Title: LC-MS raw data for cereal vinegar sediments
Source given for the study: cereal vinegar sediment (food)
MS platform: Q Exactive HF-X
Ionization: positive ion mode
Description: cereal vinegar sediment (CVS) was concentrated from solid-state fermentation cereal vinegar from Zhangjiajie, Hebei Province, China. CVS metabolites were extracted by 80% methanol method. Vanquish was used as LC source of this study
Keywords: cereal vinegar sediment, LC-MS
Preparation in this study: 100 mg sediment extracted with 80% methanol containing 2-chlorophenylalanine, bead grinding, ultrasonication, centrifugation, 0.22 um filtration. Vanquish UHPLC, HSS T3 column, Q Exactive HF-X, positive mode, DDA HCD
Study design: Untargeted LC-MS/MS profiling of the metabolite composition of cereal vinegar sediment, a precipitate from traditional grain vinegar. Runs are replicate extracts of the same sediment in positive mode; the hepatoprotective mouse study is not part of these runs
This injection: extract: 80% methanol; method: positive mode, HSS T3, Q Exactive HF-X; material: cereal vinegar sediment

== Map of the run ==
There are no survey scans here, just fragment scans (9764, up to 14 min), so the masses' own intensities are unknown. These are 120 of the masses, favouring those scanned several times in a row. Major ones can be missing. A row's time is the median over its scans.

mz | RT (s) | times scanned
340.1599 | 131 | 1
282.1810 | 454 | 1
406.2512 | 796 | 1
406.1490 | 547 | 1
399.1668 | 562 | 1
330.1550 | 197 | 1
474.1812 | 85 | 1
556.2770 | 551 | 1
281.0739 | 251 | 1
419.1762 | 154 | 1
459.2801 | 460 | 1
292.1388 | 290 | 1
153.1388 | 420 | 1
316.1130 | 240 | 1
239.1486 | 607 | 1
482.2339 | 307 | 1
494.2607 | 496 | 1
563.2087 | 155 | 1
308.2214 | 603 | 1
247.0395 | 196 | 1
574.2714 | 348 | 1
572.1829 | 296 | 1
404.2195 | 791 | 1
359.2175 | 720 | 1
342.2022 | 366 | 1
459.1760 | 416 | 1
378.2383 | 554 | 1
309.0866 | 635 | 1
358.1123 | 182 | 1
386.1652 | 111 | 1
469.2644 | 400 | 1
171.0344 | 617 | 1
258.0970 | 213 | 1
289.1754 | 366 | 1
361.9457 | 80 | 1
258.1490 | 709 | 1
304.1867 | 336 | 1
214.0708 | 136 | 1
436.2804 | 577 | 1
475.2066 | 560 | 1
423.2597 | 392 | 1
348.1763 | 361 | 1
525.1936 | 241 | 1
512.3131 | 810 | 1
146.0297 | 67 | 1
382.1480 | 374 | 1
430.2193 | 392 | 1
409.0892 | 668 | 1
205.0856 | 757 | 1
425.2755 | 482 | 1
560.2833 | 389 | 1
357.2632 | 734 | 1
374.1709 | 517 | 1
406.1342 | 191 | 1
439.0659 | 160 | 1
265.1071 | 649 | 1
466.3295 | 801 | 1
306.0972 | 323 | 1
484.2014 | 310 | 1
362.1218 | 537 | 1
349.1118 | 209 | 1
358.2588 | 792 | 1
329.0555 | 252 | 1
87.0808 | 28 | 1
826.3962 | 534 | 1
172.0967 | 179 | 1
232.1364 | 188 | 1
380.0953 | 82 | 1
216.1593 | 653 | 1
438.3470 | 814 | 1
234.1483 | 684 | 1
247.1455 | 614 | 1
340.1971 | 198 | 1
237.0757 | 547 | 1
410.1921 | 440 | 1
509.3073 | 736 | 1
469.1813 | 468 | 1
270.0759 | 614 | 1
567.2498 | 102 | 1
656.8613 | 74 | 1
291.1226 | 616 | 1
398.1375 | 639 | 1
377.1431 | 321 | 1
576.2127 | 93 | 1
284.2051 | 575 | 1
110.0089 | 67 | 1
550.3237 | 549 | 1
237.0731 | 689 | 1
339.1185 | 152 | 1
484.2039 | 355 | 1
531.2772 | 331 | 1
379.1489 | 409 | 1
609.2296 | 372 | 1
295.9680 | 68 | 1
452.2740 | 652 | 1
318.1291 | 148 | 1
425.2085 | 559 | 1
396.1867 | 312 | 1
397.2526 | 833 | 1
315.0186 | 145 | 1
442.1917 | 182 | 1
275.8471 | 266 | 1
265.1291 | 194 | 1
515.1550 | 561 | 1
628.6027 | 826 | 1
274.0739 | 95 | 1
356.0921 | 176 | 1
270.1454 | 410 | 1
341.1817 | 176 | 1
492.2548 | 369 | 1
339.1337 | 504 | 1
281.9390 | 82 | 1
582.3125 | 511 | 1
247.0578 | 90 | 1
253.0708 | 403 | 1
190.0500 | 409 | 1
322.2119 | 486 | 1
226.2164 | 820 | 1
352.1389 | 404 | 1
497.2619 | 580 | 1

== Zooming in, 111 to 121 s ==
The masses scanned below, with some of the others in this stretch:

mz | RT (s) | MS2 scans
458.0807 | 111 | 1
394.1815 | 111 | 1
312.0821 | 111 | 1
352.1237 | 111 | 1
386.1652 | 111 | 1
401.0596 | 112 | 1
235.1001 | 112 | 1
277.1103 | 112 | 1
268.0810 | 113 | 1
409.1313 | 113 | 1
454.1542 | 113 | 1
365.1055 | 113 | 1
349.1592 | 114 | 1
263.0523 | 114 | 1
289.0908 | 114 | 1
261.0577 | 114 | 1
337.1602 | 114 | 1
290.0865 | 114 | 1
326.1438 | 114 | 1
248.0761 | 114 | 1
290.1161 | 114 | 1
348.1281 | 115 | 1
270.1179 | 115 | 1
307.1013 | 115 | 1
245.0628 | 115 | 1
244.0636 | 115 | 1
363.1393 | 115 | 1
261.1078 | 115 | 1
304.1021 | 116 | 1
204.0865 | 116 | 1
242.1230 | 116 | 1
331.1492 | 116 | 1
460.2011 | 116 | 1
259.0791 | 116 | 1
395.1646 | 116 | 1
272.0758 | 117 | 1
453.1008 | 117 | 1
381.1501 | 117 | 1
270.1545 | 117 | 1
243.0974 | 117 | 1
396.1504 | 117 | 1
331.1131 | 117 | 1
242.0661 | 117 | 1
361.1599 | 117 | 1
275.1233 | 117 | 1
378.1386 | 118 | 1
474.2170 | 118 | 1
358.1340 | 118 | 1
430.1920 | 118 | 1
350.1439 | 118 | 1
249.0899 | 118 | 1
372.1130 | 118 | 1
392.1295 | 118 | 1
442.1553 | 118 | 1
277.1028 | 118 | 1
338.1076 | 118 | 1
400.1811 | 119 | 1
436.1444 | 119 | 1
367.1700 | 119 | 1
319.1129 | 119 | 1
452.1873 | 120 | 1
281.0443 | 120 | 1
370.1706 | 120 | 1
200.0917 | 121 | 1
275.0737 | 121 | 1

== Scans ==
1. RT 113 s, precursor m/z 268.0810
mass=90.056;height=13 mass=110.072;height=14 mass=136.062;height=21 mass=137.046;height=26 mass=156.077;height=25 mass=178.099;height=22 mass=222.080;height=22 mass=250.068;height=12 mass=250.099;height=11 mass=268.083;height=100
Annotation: Likely formula C12H13NO6 ([M+H]+, ion C12H14NO6+).

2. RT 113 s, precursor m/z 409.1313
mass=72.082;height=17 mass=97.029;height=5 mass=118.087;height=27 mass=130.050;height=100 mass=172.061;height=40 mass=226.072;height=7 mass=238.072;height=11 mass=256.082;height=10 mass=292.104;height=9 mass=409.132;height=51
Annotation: Small ions: 130.050 C5H8NO3+, 118.087 C5H12NO2+, 97.029 C5H5O2+, 72.082 C4H10N+.

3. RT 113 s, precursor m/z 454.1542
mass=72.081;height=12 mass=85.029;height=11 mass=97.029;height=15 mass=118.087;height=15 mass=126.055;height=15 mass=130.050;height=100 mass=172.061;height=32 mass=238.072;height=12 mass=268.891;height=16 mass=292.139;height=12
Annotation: Mass differences fit C12H20O10 to 130.050. Small ions: 172.061 C7H10NO4+, 130.050 C5H8NO3+, 126.055 C6H8NO2+, 118.087 C5H12NO2+, 97.029 C5H5O2+, 85.029 C4H5O2+, 72.081 C4H10N+.

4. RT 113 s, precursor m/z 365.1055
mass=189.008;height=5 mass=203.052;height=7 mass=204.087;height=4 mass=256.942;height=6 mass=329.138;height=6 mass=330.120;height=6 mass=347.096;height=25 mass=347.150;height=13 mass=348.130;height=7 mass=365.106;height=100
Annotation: Mass differences fit H2O to 347.096.

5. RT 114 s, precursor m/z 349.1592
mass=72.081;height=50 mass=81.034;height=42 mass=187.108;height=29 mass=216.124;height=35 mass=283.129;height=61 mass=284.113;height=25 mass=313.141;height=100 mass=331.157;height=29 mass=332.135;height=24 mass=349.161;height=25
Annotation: Ion formula probably C14H25N2O8+. This ion alone may not settle the call. Confidence 0.69.
Assigned peaks: 72.081 C4H10N+; 81.034 C5H5O+; 187.108 C8H15N2O3+; 216.124 C10H18NO4+; 313.141 C14H21N2O6+; 332.135 C14H22NO8+; 349.161 C14H25N2O8+ (precursor)

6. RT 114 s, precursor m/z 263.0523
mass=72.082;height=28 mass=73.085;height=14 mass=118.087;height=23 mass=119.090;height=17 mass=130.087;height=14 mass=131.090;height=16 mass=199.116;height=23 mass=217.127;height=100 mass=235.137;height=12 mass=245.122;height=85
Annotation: Ion formula probably C11H12NaO6+. This ion alone may not settle the call. Some main peaks are unassigned, so the spectrum may be mixed.

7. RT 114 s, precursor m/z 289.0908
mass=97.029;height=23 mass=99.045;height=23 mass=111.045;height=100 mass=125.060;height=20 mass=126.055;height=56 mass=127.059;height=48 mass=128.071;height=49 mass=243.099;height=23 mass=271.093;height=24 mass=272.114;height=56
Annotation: Small ions: 128.071 C6H10NO2+, 126.055 C6H8NO2+, 125.060 C7H9O2+, 111.045 C6H7O2+, 99.045 C5H7O2+, 97.029 C5H5O2+.

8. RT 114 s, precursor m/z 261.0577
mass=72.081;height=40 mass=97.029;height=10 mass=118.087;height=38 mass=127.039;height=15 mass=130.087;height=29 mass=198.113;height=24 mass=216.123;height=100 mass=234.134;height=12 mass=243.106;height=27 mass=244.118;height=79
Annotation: Small ions: 97.029 C5H5O2+.

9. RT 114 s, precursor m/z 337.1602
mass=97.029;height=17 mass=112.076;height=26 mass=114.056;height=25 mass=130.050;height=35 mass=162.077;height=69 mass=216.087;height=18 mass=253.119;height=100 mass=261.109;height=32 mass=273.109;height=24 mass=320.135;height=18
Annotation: Likely formula C13H24N2O8 ([M+H]+, ion C13H25N2O8+). Confidence 0.89.
Assigned peaks: 97.029 C5H5O2+; 112.076 C6H10NO+; 114.056 C5H8NO2+; 130.050 C5H8NO3+; 162.077 C6H12NO4+; 216.087 C9H14NO5+; 253.119 C12H17N2O4+; 261.109 C10H17N2O6+; 273.109 C11H17N2O6+; 320.135 C13H22NO8+

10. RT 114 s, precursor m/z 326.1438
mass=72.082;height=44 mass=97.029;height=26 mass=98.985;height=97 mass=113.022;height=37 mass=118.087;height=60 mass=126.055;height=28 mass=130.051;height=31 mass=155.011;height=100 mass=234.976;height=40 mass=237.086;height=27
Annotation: Ion formula probably C12H24NO9+. This ion alone may not settle the call.

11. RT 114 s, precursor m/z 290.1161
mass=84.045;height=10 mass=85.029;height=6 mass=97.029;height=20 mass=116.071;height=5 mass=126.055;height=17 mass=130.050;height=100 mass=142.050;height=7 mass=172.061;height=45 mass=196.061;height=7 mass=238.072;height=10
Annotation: Small ions: 142.050 C6H8NO3+, 130.050 C5H8NO3+, 126.055 C6H8NO2+, 116.071 C5H10NO2+, 97.029 C5H5O2+, 85.029 C4H5O2+, 84.045 C4H6NO+. Candidate ion formulas, none certain: C11H20N3O4S+ 0.10.

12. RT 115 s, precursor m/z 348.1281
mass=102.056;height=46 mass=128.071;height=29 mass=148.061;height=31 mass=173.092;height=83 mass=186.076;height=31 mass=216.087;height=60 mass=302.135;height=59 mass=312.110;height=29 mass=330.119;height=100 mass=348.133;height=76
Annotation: Mass differences fit H2O to 330.119, 2 H2O to 312.110, C5H8O4 to 216.087, C6H10O5 to 186.076. Small ions: 173.092 C7H13N2O3+, 148.061 C5H10NO4+, 128.071 C6H10NO2+, 102.056 C4H8NO2+.

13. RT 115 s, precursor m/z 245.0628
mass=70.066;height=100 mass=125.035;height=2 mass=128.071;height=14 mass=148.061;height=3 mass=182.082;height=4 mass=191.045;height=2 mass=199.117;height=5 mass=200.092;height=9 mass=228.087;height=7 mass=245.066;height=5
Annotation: Unknown.

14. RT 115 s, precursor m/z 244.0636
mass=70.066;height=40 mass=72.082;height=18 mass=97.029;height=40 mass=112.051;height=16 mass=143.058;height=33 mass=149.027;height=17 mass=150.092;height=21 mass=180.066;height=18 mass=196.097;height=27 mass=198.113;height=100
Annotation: Small ions: 150.092 C9H12NO+, 97.029 C5H5O2+, 72.082 C4H10N+, 70.066 C4H8N+. Often a marker: 70.066 (proline immonium); isomers are possible.

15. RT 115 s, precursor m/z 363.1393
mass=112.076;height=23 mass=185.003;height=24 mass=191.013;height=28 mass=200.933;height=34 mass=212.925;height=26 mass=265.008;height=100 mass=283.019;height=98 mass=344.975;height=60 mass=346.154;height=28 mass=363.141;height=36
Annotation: Ion formula C14H23N2O9+; adduct and structure open. This ion alone may not settle the call.

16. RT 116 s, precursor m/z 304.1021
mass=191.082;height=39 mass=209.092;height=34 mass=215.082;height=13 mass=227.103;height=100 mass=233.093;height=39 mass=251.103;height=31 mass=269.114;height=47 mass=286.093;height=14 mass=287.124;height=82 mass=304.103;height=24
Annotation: Mass differences fit H2O to 286.093.

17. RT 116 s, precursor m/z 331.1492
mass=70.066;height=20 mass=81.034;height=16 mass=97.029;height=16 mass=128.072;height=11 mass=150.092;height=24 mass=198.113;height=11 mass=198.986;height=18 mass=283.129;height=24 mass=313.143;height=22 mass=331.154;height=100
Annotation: Mass differences fit C8H13NO5 to 128.072. Small ions: 150.092 C9H12NO+, 128.072 C6H10NO2+, 97.029 C5H5O2+, 81.034 C5H5O+, 70.066 C4H8N+. Often a marker: 70.066 (proline immonium); isomers are possible.

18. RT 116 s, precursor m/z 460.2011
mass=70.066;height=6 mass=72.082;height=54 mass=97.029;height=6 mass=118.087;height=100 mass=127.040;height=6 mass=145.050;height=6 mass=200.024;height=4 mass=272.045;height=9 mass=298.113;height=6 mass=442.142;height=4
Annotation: Small ions: 127.040 C6H7O3+, 118.087 C5H12NO2+, 97.029 C5H5O2+, 72.082 C4H10N+, 70.066 C4H8N+.

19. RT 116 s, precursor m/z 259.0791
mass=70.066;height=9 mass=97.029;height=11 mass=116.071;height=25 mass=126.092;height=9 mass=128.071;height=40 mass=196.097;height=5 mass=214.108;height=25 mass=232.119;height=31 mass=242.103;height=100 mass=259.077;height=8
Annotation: Small ions: 128.071 C6H10NO2+, 116.071 C5H10NO2+, 97.029 C5H5O2+, 70.066 C4H8N+.

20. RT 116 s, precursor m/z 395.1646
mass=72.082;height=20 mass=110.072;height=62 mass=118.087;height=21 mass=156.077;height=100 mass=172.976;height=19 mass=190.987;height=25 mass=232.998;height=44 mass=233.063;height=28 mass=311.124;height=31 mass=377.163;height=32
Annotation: Ion formula probably C15H27N2O10+. A better scan would help confirm this.

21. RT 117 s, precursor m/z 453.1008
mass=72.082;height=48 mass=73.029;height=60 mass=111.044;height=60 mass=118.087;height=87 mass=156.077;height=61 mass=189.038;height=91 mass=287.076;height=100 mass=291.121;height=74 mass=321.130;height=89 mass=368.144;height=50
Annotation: Small ions: 156.077 C6H10N3O2+, 118.087 C5H12NO2+, 111.044 C6H7O2+, 73.029 C3H5O2+, 72.082 C4H10N+.

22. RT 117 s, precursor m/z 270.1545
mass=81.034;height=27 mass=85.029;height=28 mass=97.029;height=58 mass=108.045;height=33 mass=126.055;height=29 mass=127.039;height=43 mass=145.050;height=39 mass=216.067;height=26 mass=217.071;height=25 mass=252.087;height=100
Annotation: Small ions: 126.055 C6H8NO2+, 108.045 C6H6NO+, 97.029 C5H5O2+, 85.029 C4H5O2+, 81.034 C5H5O+.

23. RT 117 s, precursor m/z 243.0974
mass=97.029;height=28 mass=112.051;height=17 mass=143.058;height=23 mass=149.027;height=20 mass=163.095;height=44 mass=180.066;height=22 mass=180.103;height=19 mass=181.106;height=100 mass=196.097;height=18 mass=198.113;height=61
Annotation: Small ions: 112.051 C4H6N3O+, 97.029 C5H5O2+.

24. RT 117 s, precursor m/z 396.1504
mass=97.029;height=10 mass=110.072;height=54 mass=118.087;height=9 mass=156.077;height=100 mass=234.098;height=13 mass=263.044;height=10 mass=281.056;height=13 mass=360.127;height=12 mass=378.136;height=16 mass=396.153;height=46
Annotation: Mass differences fit C6H10O5 to 234.098. Small ions: 156.077 C6H10N3O2+, 118.087 C5H12NO2+, 110.072 C5H8N3+, 97.029 C5H5O2+. Often a marker: 110.072 (histidine immonium); isomers are possible.

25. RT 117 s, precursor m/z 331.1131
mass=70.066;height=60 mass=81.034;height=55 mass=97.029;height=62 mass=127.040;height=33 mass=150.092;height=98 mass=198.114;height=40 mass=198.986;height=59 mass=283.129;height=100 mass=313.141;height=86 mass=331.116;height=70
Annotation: Small ions: 150.092 C9H12NO+, 127.040 C6H7O3+, 97.029 C5H5O2+, 81.034 C5H5O+, 70.066 C4H8N+. Often a marker: 70.066 (proline immonium); isomers are possible.

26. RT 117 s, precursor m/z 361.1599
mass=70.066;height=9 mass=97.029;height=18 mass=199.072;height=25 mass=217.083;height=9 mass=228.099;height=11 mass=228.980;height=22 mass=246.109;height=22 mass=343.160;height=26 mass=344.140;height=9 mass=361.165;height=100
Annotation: Small ions: 97.029 C5H5O2+, 70.066 C4H8N+. Often a marker: 70.066 (proline immonium); isomers are possible.

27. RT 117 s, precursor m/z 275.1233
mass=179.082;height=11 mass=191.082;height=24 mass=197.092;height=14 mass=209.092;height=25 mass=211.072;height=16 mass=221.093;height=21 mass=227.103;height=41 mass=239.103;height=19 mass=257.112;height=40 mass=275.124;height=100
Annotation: Likely formula C11H18N2O6 ([M+H]+, ion C11H19N2O6+). Confidence 0.86.
Assigned peaks: 179.082 C9H11N2O2+; 191.082 C10H11N2O2+; 197.092 C9H13N2O3+; 209.092 C10H13N2O3+; 211.072 C9H11N2O4+; 221.093 C11H13N2O3+; 227.103 C10H15N2O4+; 239.103 C11H15N2O4+; 275.124 C11H19N2O6+ (precursor)

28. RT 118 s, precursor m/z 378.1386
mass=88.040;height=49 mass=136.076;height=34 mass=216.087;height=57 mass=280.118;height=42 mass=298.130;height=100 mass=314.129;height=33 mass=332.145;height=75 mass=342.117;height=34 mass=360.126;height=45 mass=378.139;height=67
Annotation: Mass differences fit C6H10O5 to 216.087. Small ions: 136.076 C8H10NO+, 88.040 C3H6NO2+. Often a marker: 136.076 (tyrosine immonium); isomers are possible.

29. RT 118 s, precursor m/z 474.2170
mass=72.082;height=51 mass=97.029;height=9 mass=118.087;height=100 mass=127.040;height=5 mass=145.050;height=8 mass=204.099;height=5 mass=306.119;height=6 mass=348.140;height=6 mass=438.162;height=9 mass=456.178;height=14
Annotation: Small ions: 145.050 C6H9O4+, 118.087 C5H12NO2+, 97.029 C5H5O2+, 72.082 C4H10N+.

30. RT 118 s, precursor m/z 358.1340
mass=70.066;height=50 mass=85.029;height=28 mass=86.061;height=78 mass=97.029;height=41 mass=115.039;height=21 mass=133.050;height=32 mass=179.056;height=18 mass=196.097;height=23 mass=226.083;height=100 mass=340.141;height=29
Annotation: Small ions: 133.050 C5H9O4+, 115.039 C5H7O3+, 97.029 C5H5O2+, 86.061 C4H8NO+, 85.029 C4H5O2+, 70.066 C4H8N+. Often a marker: 70.066 (proline immonium); isomers are possible.

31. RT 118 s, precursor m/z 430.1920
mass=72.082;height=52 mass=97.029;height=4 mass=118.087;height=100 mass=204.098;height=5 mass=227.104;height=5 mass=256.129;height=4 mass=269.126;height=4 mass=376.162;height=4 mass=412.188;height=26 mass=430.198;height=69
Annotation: Small ions: 118.087 C5H12NO2+, 72.082 C4H10N+.

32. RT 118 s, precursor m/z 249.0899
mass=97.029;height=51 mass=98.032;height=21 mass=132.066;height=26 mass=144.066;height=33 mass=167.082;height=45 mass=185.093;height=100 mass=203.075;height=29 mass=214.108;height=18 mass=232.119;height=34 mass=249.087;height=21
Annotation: Candidate ion formulas, none certain: C9H17N2O4S+ 0.81. If right, neutral C9H16N2O4S, [M+H]+. Assuming C9H17N2O4S+: assigned product ions: 185.093 C8H13N2O3+, 167.082 C8H11N2O2+, 144.066 C6H10NO3+, 132.066 C5H10NO3+, 97.029 C5H5O2+.

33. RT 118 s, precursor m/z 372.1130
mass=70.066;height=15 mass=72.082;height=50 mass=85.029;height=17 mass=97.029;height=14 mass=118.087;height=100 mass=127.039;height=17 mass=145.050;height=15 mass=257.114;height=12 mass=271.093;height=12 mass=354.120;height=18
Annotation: Ion formula probably C12H22NO12+. Confidence 0.84.
Assigned peaks: 85.029 C4H5O2+; 97.029 C5H5O2+; 127.039 C6H7O3+; 145.050 C6H9O4+

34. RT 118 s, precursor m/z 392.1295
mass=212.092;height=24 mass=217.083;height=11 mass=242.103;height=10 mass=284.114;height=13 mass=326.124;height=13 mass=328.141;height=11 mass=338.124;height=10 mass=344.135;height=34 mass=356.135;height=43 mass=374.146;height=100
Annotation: Ion formula C14H22N3O10+; adduct and structure open. A better scan would help confirm this. Some main peaks are unassigned, so the spectrum may be mixed.

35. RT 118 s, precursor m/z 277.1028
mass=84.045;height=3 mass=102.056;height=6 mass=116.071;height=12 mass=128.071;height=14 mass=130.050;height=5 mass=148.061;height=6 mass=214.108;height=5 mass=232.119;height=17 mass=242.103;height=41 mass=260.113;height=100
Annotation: Ion formula C10H17N2O7+; adduct and structure open. Some main peaks are unassigned, so the spectrum may be mixed.

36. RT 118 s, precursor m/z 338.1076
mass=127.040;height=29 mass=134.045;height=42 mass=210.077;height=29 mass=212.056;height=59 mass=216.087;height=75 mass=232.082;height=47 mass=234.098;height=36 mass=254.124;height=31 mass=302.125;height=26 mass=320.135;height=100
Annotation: Likely formula C12H19NO10 ([M+H]+, ion C12H20NO10+). Confidence 0.98. Class: Carboxylic acids and derivatives.
Assigned peaks: 127.040 C6H7O3+; 134.045 C4H8NO4+; 210.077 C10H12NO4+; 212.056 C9H10NO5+; 216.087 C9H14NO5+; 232.082 C9H14NO6+; 234.098 C9H16NO6+

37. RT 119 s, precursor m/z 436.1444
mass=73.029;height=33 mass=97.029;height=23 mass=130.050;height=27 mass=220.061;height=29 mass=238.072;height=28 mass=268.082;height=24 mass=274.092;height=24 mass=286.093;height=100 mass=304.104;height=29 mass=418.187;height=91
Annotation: Ion formula probably C17H26NO12+. Confidence 0.58.
Assigned peaks: 73.029 C3H5O2+; 97.029 C5H5O2+; 130.050 C5H8NO3+; 220.061 C11H10NO4+; 238.072 C11H12NO5+; 268.082 C12H14NO6+; 286.093 C12H16NO7+; 304.104 C12H18NO8+

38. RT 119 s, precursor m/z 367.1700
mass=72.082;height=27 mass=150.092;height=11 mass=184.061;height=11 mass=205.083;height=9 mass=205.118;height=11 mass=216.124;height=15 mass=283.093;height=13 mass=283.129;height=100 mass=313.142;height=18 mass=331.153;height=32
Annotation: Likely formula C14H26N2O9 ([M+H]+, ion C14H27N2O9+).

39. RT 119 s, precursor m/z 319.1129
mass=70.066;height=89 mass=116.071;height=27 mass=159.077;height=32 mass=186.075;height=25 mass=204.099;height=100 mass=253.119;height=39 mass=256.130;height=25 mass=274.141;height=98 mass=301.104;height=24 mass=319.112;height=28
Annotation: Ion formula probably C12H19N2O8+. This ion alone may not settle the call. Confidence 0.79.
Assigned peaks: 70.066 C4H8N+; 116.071 C5H10NO2+; 159.077 C6H11N2O3+; 301.104 C12H17N2O7+; 319.112 C12H19N2O8+ (precursor)

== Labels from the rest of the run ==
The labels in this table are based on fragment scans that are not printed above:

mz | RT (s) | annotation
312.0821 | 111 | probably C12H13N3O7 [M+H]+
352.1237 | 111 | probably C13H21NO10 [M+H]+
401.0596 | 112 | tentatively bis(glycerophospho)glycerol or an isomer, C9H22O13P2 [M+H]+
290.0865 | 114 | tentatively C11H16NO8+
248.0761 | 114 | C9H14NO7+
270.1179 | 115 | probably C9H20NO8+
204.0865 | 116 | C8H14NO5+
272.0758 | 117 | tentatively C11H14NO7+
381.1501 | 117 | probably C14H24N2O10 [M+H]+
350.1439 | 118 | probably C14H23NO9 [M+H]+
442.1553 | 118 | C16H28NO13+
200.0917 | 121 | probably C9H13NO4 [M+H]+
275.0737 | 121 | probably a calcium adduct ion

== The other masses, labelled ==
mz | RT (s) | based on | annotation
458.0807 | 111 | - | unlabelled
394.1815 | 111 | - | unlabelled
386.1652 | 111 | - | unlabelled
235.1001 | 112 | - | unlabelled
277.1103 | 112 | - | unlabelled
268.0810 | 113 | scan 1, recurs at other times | probably C12H13NO6 [M+H]+ (perhaps background, or a peak's tail)
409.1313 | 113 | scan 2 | unlabelled
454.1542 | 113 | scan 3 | unlabelled
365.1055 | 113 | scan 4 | unlabelled
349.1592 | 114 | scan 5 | tentatively C14H25N2O8+
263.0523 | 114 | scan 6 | tentatively C11H12NaO6+ (the spectrum may be mixed)
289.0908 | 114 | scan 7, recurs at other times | unlabelled (perhaps background, or a peak's tail)
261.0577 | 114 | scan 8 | unlabelled
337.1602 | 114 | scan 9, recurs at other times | probably C13H24N2O8 [M+H]+ (perhaps background, or a peak's tail)
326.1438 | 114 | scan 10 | tentatively C12H24NO9+
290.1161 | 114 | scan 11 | unlabelled
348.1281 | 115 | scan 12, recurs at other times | unlabelled (perhaps background, or a peak's tail)
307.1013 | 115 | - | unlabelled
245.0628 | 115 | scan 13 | unlabelled
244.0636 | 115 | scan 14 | unlabelled
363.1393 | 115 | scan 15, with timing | probably [M+H-H2O]+ of the molecule that gives 381.1501 (C14H24N2O10)
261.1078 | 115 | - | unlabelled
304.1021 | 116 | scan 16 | unlabelled
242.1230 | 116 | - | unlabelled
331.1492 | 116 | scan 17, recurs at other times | unlabelled (perhaps background, or a peak's tail)
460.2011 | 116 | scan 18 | unlabelled
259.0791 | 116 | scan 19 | unlabelled
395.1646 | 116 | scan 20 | tentatively C15H27N2O10+
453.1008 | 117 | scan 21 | unlabelled
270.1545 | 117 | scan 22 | unlabelled
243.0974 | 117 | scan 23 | unlabelled
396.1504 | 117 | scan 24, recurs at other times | unlabelled (perhaps background, or a peak's tail)
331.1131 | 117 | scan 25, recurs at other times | unlabelled (perhaps background, or a peak's tail)
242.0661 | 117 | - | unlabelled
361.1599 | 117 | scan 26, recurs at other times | unlabelled (perhaps background, or a peak's tail)
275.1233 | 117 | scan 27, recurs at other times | probably C11H18N2O6 [M+H]+ (perhaps background, or a peak's tail)
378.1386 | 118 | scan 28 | unlabelled
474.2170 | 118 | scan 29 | unlabelled
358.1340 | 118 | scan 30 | unlabelled
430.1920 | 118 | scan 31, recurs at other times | unlabelled (perhaps background, or a peak's tail)
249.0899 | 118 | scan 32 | unlabelled
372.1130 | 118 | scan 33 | tentatively C12H22NO12+
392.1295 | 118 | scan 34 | probably C14H22N3O10+ (the spectrum may be mixed)
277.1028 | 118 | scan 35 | probably C10H17N2O7+ (the spectrum may be mixed)
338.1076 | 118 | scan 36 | probably C12H19NO10 [M+H]+
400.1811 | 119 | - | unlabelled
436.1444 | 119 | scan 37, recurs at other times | tentatively C17H26NO12+ (perhaps background, or a peak's tail)
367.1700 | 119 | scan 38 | probably C14H26N2O9 [M+H]+
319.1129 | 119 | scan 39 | tentatively C12H19N2O8+
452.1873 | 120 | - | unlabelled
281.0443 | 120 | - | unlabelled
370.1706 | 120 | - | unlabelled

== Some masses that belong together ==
- At 117 s, 2 masses probably come from one molecule, C14H24N2O10: 381.1501 [M+H]+ and 363.1393 [M+H-H2O]+.